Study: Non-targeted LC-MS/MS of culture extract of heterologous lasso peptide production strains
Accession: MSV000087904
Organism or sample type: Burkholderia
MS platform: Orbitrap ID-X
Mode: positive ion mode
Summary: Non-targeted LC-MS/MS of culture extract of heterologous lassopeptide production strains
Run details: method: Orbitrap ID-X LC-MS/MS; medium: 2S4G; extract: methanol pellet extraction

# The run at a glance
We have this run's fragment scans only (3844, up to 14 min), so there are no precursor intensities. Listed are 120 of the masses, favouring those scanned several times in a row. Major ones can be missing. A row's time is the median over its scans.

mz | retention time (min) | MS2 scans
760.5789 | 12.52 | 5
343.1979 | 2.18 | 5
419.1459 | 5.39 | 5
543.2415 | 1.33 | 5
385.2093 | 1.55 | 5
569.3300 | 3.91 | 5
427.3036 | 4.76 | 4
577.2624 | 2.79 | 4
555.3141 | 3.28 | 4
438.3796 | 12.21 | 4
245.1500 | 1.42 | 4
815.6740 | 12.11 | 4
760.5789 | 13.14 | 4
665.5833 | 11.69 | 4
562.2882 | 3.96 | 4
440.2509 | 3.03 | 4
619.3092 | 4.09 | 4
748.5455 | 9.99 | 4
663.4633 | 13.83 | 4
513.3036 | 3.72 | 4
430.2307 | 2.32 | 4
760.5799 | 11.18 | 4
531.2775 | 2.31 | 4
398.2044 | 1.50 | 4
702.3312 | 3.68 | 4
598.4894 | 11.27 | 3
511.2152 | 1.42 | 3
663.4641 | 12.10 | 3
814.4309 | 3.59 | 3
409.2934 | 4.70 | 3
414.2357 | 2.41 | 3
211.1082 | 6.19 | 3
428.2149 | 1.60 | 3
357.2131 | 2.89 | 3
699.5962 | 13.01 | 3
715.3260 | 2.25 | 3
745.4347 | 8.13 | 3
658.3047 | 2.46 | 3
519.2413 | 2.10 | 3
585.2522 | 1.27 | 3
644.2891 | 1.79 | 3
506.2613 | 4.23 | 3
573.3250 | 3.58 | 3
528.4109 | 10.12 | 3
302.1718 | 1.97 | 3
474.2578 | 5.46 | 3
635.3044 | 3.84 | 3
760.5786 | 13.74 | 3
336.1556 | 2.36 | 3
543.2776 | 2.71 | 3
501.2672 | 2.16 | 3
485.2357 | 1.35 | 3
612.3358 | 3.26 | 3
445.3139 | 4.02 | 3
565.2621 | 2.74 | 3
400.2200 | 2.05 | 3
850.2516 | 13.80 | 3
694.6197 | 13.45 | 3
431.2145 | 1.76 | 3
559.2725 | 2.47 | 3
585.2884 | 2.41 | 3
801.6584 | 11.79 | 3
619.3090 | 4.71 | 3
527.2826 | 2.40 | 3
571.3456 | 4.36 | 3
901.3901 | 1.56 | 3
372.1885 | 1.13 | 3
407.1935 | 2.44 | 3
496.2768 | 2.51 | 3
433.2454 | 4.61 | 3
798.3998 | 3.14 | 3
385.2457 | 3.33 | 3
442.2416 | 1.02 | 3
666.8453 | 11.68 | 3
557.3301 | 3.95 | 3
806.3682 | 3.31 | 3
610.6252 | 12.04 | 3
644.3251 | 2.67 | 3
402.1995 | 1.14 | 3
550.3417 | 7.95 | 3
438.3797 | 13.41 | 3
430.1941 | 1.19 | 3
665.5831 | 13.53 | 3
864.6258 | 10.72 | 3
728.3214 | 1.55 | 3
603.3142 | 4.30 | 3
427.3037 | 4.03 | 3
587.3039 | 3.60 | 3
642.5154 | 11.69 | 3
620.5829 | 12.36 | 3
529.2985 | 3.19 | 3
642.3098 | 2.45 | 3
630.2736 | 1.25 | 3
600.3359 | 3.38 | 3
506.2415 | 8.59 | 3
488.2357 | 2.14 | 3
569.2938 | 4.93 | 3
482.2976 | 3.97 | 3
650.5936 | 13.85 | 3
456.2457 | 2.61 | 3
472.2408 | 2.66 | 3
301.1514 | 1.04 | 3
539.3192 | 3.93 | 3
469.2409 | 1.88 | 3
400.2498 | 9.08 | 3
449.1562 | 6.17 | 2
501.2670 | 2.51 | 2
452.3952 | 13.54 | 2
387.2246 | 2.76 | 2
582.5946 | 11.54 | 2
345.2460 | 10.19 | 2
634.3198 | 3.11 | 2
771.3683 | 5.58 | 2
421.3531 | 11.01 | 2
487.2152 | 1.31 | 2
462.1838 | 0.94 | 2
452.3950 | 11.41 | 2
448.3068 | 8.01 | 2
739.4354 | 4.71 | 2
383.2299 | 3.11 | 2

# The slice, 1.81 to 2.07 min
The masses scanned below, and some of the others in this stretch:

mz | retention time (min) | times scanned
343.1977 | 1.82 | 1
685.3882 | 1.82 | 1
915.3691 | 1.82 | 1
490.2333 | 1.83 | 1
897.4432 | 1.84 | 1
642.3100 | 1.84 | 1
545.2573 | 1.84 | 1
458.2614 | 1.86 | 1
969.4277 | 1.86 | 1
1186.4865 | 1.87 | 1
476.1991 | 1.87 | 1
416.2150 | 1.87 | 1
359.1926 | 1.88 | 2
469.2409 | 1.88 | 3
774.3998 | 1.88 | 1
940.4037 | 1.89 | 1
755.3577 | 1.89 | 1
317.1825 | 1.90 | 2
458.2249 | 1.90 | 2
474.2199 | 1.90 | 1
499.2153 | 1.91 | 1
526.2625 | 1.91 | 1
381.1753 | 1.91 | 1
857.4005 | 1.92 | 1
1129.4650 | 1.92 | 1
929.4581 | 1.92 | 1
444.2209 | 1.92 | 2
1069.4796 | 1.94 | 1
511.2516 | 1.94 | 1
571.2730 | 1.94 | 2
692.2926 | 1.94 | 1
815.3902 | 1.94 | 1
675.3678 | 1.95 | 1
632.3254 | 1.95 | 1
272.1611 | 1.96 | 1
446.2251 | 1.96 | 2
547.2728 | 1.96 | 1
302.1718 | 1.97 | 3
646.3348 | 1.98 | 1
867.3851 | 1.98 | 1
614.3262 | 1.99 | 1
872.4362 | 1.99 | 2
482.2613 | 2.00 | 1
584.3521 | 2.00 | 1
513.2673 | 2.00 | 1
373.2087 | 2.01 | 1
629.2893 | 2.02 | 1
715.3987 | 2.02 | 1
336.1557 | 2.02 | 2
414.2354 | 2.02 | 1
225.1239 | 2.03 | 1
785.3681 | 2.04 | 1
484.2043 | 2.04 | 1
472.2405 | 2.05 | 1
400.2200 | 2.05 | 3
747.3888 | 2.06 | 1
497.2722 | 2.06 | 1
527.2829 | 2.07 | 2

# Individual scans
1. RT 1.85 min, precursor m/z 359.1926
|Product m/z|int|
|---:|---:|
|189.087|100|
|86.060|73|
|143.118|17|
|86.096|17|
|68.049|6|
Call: Ion C15H27N4O6+, likely [M+H]+ of C15H26N4O6; structure open. Estimated probability 1.00. Likely class: Carboxylic acids and derivatives.
Structure candidates for C15H26N4O6 [M+H]+, most likely first:
CC(C)CC(NC(=O)CN)C(=O)N1CC(O)CC1C(=O)NCC(=O)O (in silico), p=0.10
CCC(C)C(NC(=O)CN)C(=O)N1CC(O)CC1C(=O)NCC(=O)O (in silico), p=0.04
other, p=0.86
Assigned peaks:
189.087 C7H13N2O4+
143.118 C7H15N2O+
86.096 C5H12N+
86.060 C4H8NO+
68.049 C4H6N+

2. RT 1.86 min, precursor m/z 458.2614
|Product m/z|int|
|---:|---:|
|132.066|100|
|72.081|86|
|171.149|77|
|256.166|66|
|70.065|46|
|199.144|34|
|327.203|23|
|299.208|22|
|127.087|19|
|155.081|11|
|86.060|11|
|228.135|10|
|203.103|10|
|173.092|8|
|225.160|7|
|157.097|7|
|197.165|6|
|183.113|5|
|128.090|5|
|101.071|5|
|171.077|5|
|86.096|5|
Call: Ion C20H36N5O7+, likely [M+H]+ of C20H35N5O7; structure open. Estimated probability 0.99. Likely class: Carboxylic acids and derivatives.
Assigned peaks:
327.203 C15H27N4O4+
299.208 C14H27N4O3+
256.166 C12H22N3O3+
228.135 C10H18N3O3+
225.160 C12H21N2O2+
203.103 C8H15N2O4+
199.144 C10H19N2O2+
197.165 C11H21N2O+
183.113 C9H15N2O2+
173.092 C7H13N2O3+
171.149 C9H19N2O+
171.077 C7H11N2O3+
157.097 C7H13N2O2+
155.081 C7H11N2O2+
132.066 C5H10NO3+
127.087 C6H11N2O+
101.071 C4H9N2O+
86.096 C5H12N+
86.060 C4H8NO+
72.081 C4H10N+
70.065 C4H8N+

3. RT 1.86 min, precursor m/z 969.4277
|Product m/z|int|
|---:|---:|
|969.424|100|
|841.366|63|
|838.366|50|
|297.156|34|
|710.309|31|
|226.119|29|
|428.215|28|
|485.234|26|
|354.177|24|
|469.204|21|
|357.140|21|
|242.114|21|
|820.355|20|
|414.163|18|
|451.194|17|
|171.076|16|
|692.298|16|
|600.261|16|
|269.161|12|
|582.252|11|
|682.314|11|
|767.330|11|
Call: Fragments with one fitting formula: 171.076 C7H11N2O3+.

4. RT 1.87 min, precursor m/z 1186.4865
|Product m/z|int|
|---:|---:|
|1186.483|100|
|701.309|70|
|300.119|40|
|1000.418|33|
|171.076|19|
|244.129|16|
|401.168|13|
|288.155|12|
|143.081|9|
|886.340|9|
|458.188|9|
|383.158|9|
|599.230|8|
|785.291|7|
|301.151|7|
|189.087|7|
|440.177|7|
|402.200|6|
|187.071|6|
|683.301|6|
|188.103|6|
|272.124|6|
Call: Fragments with one fitting formula: 171.076 C7H11N2O3+, 143.081 C6H11N2O2+.

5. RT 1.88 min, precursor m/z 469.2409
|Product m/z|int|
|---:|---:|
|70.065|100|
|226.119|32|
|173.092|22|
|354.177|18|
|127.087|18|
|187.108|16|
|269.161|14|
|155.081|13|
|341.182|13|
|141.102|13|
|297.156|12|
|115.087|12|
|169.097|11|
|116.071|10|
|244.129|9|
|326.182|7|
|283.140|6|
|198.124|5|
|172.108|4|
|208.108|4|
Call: Ion C20H33N6O7+, likely [M+H]+ of C20H32N6O7; structure open. Estimated probability 0.97. Likely class: Polypeptides.
Assigned peaks:
354.177 C15H24N5O5+
341.182 C15H25N4O5+
326.182 C14H24N5O4+
297.156 C13H21N4O4+
283.140 C12H19N4O4+
269.161 C12H21N4O3+
244.129 C10H18N3O4+
226.119 C10H16N3O3+
208.108 C10H14N3O2+
198.124 C9H16N3O2+
187.108 C8H15N2O3+
173.092 C7H13N2O3+
172.108 C7H14N3O2+
169.097 C8H13N2O2+
155.081 C7H11N2O2+
141.102 C7H13N2O+
127.087 C6H11N2O+
116.071 C5H10NO2+
115.087 C5H11N2O+
70.065 C4H8N+

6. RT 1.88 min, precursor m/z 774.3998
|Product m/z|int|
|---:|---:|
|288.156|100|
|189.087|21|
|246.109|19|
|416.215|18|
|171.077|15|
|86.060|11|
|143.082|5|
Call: Fragments with one fitting formula: 171.077 C7H11N2O3+, 86.060 C4H8NO+.

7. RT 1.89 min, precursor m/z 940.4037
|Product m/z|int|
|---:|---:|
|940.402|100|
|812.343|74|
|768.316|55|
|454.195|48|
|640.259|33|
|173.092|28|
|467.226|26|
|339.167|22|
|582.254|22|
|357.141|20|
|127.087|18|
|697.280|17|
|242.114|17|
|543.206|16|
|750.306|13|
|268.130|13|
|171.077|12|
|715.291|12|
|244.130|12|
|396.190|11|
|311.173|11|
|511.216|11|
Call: Fragments with one fitting formula: 173.092 C7H13N2O3+, 171.077 C7H11N2O3+, 127.087 C6H11N2O+.

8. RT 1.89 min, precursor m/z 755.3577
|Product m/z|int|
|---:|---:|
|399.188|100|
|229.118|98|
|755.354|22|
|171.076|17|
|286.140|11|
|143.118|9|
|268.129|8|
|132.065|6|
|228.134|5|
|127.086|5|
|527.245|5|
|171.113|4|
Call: Candidate ion formulas, none certain: C31H55N4O17+, score 0.14. Fragments with one fitting formula: 171.076 C7H11N2O3+, 143.118 C7H15N2O+, 132.065 C5H10NO3+.

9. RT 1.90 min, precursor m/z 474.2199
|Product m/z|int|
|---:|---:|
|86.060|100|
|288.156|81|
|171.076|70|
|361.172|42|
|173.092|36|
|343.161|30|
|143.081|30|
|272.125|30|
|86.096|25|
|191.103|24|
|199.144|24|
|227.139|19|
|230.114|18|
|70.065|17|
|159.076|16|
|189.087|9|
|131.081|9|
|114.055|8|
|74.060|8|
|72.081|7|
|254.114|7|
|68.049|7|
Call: Tentative composition C19H32N5O9+. This ion alone may not settle the call. Estimated probability 0.73.
Assigned peaks:
361.172 C14H25N4O7+
343.161 C14H23N4O6+
288.156 C12H22N3O5+
272.125 C11H18N3O5+
254.114 C11H16N3O4+
230.114 C9H16N3O4+
227.139 C11H19N2O3+
199.144 C10H19N2O2+
191.103 C7H15N2O4+
189.087 C7H13N2O4+
173.092 C7H13N2O3+
171.076 C7H11N2O3+
159.076 C6H11N2O3+
143.081 C6H11N2O2+
131.081 C5H11N2O2+
114.055 C5H8NO2+
86.096 C5H12N+
86.060 C4H8NO+
74.060 C3H8NO+
72.081 C4H10N+
70.065 C4H8N+
68.049 C4H6N+

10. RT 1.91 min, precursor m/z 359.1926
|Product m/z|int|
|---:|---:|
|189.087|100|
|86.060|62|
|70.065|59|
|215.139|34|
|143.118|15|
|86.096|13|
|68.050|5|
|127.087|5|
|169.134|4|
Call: Ion C15H27N4O6+, likely [M+H]+ of C15H26N4O6; structure open. Estimated probability 0.95. Likely class: Carboxylic acids and derivatives.
Structure candidates for C15H26N4O6 [M+H]+, most likely first:
CC(C)CC(NC(=O)CN)C(=O)N1CC(O)CC1C(=O)NCC(=O)O (in silico), p=0.10
CCC(C)C(NC(=O)CN)C(=O)N1CC(O)CC1C(=O)NCC(=O)O (in silico), p=0.04
other, p=0.86
Assigned peaks:
215.139 C10H19N2O3+
189.087 C7H13N2O4+
169.134 C9H17N2O+
143.118 C7H15N2O+
127.087 C6H11N2O+
86.096 C5H12N+
86.060 C4H8NO+
70.065 C4H8N+
68.050 C4H6N+

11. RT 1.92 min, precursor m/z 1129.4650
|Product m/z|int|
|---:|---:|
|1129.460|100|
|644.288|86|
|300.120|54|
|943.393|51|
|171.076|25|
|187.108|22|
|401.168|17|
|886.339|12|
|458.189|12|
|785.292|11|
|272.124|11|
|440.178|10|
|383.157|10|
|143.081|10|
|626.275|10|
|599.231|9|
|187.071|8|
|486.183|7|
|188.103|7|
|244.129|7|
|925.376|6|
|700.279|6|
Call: Fragments with one fitting formula: 171.076 C7H11N2O3+, 143.081 C6H11N2O2+.

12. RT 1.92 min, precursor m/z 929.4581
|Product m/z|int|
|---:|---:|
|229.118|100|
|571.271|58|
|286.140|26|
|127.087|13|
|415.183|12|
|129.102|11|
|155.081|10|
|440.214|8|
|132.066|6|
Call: Tentative composition C34H65N12O18+. This ion alone may not settle the call. Estimated probability 0.64.
Assigned peaks:
229.118 C10H17N2O4+
155.081 C7H11N2O2+
132.066 C5H10NO3+
129.102 C6H13N2O+
127.087 C6H11N2O+

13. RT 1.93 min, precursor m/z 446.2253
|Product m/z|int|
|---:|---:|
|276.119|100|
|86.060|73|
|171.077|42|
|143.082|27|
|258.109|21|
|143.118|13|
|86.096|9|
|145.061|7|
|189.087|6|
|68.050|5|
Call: Ion C18H32N5O8+, likely [M+H]+ of C18H31N5O8; structure open. Estimated probability 0.99.
Structure candidates for C18H31N5O8 [M+H]+, most likely first:
CC(C)CC(NC(=O)CN)C(=O)N1CC(O)CC1C(=O)NCC(=O)NC(CO)C(=O)O (in silico), p=0.07
CCC(C)C(NC(=O)CN)C(=O)N1CC(O)CC1C(=O)NCC(=O)NC(CO)C(=O)O (in silico), p=0.04
other, p=0.89
Assigned peaks:
276.119 C10H18N3O6+
258.109 C10H16N3O5+
189.087 C7H13N2O4+
171.077 C7H11N2O3+
145.061 C5H9N2O3+
143.118 C7H15N2O+
143.082 C6H11N2O2+
86.096 C5H12N+
86.060 C4H8NO+
68.050 C4H6N+

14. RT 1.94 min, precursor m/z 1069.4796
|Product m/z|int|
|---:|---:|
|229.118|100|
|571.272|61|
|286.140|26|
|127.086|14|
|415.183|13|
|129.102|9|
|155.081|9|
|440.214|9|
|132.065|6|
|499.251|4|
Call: Fragments with one fitting formula: 155.081 C7H11N2O2+, 132.065 C5H10NO3+, 129.102 C6H13N2O+, 127.086 C6H11N2O+.

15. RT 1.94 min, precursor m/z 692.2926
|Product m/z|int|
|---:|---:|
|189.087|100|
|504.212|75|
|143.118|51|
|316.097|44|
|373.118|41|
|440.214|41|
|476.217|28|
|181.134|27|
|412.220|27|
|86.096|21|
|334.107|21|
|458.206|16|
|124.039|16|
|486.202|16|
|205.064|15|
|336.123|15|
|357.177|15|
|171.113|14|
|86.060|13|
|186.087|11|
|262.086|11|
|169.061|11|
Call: Fragments with one fitting formula: 171.113 C8H15N2O2+, 169.061 C7H9N2O3+, 143.118 C7H15N2O+, 124.039 C6H6NO2+, 86.096 C5H12N+, 86.060 C4H8NO+. Often a marker: 86.096 (leucine or isoleucine immonium); isomers are possible.

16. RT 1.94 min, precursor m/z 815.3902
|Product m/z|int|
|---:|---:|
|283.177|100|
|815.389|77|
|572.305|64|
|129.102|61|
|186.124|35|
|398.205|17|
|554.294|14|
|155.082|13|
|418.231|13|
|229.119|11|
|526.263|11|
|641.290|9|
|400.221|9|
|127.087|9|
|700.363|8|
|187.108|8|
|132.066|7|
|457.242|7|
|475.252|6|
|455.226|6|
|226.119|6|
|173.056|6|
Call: Tentative composition C33H55N10O14+. Estimated probability 0.61.
Assigned peaks:
815.389 C33H55N10O14+ (precursor)
700.363 C29H50N9O11+
283.177 C13H23N4O3+
226.119 C10H16N3O3+
187.108 C8H15N2O3+
186.124 C8H16N3O2+
173.056 C6H9N2O4+
155.082 C7H11N2O2+
132.066 C5H10NO3+
129.102 C6H13N2O+
127.087 C6H11N2O+

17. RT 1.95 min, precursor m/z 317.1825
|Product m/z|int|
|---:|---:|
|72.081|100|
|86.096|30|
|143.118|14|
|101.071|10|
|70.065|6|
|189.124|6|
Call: Ion C13H25N4O5+, likely [M+H]+ of C13H24N4O5; structure open. Estimated probability 0.95.
Assigned peaks:
189.124 C8H17N2O3+
143.118 C7H15N2O+
101.071 C4H9N2O+
86.096 C5H12N+
72.081 C4H10N+
70.065 C4H8N+

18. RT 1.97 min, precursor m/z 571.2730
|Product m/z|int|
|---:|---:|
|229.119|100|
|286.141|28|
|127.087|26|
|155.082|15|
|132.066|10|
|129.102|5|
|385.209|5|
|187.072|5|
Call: Ion C24H39N6O10+, likely [M+H]+ of C24H38N6O10; structure open. Estimated probability 0.96. Likely class: Polypeptides.
Assigned peaks:
385.209 C17H29N4O6+
286.141 C12H20N3O5+
187.072 C7H11N2O4+
155.082 C7H11N2O2+
132.066 C5H10NO3+
129.102 C6H13N2O+
127.087 C6H11N2O+

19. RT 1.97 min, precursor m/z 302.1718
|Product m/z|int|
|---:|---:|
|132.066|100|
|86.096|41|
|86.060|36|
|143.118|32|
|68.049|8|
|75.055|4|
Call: Ion C13H24N3O5+, likely [M+H]+ of C13H23N3O5; structure open. Estimated probability 0.99. Likely class: Carboxylic acids and derivatives.
Structure candidates for C13H23N3O5 [M+H]+, most likely first:
CC(C)CC(NC(=O)CN)C(=O)N1CC(O)CC1C(=O)O, p=0.27
CCC(C)C(NC(=O)CN)C(=O)N1CC(O)CC1C(=O)O (in silico), p=0.06
other, p=0.67
Assigned peaks:
143.118 C7H15N2O+
132.066 C5H10NO3+
86.096 C5H12N+
86.060 C4H8NO+
75.055 C2H7N2O+
68.049 C4H6N+

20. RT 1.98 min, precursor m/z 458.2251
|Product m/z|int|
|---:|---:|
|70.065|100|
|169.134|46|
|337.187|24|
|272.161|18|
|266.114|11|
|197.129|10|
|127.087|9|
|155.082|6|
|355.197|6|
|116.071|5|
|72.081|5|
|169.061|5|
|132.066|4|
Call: Ion C19H32N5O8+, likely [M+H]+ of C19H31N5O8; structure open. Estimated probability 0.99. Likely class: Polypeptides.
Structure candidates for C19H31N5O8 [M+H]+, most likely first:
CC(C)C(NC(=O)C1CCCN1C(=O)CNC(=O)C(N)CCC(=O)O)C(=O)NCC(=O)O (in silico), p=0.15
CC(C)C(NC(=O)C1CCCN1C(=O)C(CCC(=O)O)NC(=O)CN)C(=O)NCC(=O)O (in silico), p=0.03
other, p=0.82
Assigned peaks:
355.197 C16H27N4O5+
272.161 C12H22N3O4+
266.114 C12H16N3O4+
197.129 C10H17N2O2+
169.134 C9H17N2O+
169.061 C7H9N2O3+
155.082 C7H11N2O2+
132.066 C5H10NO3+
127.087 C6H11N2O+
116.071 C5H10NO2+
72.081 C4H10N+
70.065 C4H8N+

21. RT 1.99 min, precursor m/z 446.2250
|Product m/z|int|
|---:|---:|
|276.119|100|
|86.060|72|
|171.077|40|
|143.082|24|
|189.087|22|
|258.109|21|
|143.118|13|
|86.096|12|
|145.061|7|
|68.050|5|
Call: Ion C18H32N5O8+, likely [M+H]+ of C18H31N5O8; structure open. Estimated probability 0.99.
Structure candidates for C18H31N5O8 [M+H]+, most likely first:
CC(C)CC(NC(=O)CN)C(=O)N1CC(O)CC1C(=O)NCC(=O)NC(CO)C(=O)O (in silico), p=0.07
CCC(C)C(NC(=O)CN)C(=O)N1CC(O)CC1C(=O)NCC(=O)NC(CO)C(=O)O (in silico), p=0.04
other, p=0.89
Assigned peaks:
276.119 C10H18N3O6+
258.109 C10H16N3O5+
189.087 C7H13N2O4+
171.077 C7H11N2O3+
145.061 C5H9N2O3+
143.118 C7H15N2O+
143.082 C6H11N2O2+
86.096 C5H12N+
86.060 C4H8NO+
68.050 C4H6N+

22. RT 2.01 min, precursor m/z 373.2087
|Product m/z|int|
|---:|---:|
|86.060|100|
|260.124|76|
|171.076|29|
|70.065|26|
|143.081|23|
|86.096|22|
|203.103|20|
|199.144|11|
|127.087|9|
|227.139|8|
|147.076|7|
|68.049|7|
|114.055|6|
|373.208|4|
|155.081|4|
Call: Ion C16H29N4O6+, likely [M+H]+ of C16H28N4O6; structure open. Estimated probability 0.95. Likely class: Polypeptides.
Structure candidates for C16H28N4O6 [M+H]+, most likely first:
CCC(C)C(N)C(=O)NCC(=O)N1CCCC1C(=O)NC(CO)C(=O)O (in silico), p=0.08
CC(C)CC(N)C(=O)NCC(=O)N1CCCC1C(=O)NC(CO)C(=O)O (in silico), p=0.08
other, p=0.84
Assigned peaks:
373.208 C16H29N4O6+ (precursor)
260.124 C10H18N3O5+
227.139 C11H19N2O3+
203.103 C8H15N2O4+
199.144 C10H19N2O2+
171.076 C7H11N2O3+
155.081 C7H11N2O2+
147.076 C5H11N2O3+
143.081 C6H11N2O2+
127.087 C6H11N2O+
114.055 C5H8NO2+
86.096 C5H12N+
86.060 C4H8NO+
70.065 C4H8N+
68.049 C4H6N+

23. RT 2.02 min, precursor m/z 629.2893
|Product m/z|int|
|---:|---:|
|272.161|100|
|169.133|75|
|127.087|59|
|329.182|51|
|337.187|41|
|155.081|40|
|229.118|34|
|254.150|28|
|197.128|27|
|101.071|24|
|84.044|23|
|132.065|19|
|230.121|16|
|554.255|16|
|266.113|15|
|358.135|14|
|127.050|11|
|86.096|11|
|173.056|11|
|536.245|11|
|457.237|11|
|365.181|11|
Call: Ion C25H41N8O11+, likely [M+H]+ of C25H40N8O11; structure open. Estimated probability 0.80.
Structure candidates for C25H40N8O11 [M+H]+, most likely first:
CC(C)C(NC(=O)C1CCCN1C(=O)CNC(=O)C(CCC(N)=O)NC(=O)C(CC(=O)O)NC(=O)CN)C(=O)NCC(=O)O (in silico), p=0.17
other, p=0.83
Assigned peaks:
554.255 C23H36N7O9+ (C2H5NO2 lost)
457.237 C14H33N8O9+
272.161 C12H22N3O4+
266.113 C12H16N3O4+
254.150 C12H20N3O3+
229.118 C10H17N2O4+
197.128 C10H17N2O2+
173.056 C6H9N2O4+
169.133 C9H17N2O+
155.081 C7H11N2O2+
132.065 C5H10NO3+
127.087 C6H11N2O+
127.050 C5H7N2O2+
101.071 C4H9N2O+
86.096 C5H12N+
84.044 C4H6NO+

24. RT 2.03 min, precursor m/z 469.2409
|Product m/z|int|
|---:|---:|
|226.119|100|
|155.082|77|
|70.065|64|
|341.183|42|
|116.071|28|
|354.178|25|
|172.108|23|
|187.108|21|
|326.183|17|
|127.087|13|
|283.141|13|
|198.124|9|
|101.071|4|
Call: Ion C20H33N6O7+, likely [M+H]+ of C20H32N6O7; structure open. Estimated probability 0.94. Likely class: Polypeptides.
Assigned peaks:
354.178 C15H24N5O5+
341.183 C15H25N4O5+
326.183 C14H24N5O4+
283.141 C12H19N4O4+
226.119 C10H16N3O3+
198.124 C9H16N3O2+
187.108 C8H15N2O3+
172.108 C7H14N3O2+
155.082 C7H11N2O2+
127.087 C6H11N2O+
116.071 C5H10NO2+
101.071 C4H9N2O+
70.065 C4H8N+

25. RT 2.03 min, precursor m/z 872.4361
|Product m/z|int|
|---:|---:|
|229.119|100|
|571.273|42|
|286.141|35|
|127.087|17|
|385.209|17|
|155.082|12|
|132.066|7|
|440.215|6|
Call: Fragments with one fitting formula: 155.082 C7H11N2O2+, 132.066 C5H10NO3+, 127.087 C6H11N2O+.

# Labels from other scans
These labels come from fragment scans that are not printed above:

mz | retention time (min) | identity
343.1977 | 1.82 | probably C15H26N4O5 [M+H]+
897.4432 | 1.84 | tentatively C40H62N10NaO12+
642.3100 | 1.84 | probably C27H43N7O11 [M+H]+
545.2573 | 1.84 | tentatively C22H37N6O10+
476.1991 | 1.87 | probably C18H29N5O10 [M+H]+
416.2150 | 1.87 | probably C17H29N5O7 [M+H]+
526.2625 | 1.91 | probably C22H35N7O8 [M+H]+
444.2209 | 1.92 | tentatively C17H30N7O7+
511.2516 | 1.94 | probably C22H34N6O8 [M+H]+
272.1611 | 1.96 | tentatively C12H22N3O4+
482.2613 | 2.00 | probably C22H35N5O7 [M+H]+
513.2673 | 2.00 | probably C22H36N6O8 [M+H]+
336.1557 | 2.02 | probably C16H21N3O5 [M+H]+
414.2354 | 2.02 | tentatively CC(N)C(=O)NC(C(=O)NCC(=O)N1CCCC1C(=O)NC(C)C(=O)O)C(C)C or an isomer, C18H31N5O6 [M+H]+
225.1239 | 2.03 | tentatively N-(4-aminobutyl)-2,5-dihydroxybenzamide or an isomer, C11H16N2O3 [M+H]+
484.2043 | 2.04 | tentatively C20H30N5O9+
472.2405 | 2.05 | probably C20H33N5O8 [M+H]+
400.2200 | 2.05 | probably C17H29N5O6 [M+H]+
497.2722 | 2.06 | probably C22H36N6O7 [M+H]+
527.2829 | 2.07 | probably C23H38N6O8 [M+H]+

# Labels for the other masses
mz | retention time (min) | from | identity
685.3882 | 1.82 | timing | probably [2M+H]+ of the molecule that gives 343.1977 (C15H26N4O5)
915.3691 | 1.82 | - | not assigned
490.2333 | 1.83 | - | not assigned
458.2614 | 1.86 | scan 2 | probably C20H35N5O7 [M+H]+
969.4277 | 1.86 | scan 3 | not assigned
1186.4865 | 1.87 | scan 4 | not assigned
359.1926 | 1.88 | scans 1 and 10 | probably C15H26N4O6 [M+H]+
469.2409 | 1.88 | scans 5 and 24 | probably C20H32N6O7 [M+H]+
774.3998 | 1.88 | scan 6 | not assigned
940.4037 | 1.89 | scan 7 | not assigned
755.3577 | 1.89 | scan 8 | not assigned
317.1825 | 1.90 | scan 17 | probably C13H24N4O5 [M+H]+
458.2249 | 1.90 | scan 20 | probably C19H31N5O8 [M+H]+
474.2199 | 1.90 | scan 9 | tentatively C19H32N5O9+
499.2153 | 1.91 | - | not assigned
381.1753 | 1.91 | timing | probably [M+Na]+ of the molecule that gives 359.1926 (C15H26N4O6)
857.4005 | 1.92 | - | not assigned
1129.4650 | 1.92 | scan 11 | not assigned
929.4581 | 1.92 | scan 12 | tentatively C34H65N12O18+
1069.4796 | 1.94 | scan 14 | not assigned
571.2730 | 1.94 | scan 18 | probably C24H38N6O10 [M+H]+
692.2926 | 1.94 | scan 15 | not assigned
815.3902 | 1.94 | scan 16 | tentatively C33H55N10O14+
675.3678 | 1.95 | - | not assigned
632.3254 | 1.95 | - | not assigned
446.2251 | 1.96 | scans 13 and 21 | probably C18H31N5O8 [M+H]+
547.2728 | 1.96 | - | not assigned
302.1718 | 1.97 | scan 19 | probably C13H23N3O5 [M+H]+
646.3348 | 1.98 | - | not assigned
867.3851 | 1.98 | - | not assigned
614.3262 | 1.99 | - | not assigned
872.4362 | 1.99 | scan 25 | not assigned
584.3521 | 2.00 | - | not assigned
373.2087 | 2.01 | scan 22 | probably C16H28N4O6 [M+H]+
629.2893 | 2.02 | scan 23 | probably C25H40N8O11 [M+H]+
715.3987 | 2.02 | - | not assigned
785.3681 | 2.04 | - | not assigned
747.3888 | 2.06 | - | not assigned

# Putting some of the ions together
- At 1.82 min, 2 masses probably come from one molecule, C15H26N4O5: 343.1977 [M+H]+ and 685.3882 [2M+H]+.
- At 1.88 min, 2 masses probably come from one molecule, C15H26N4O6: 359.1926 [M+H]+ and 381.1753 [M+Na]+.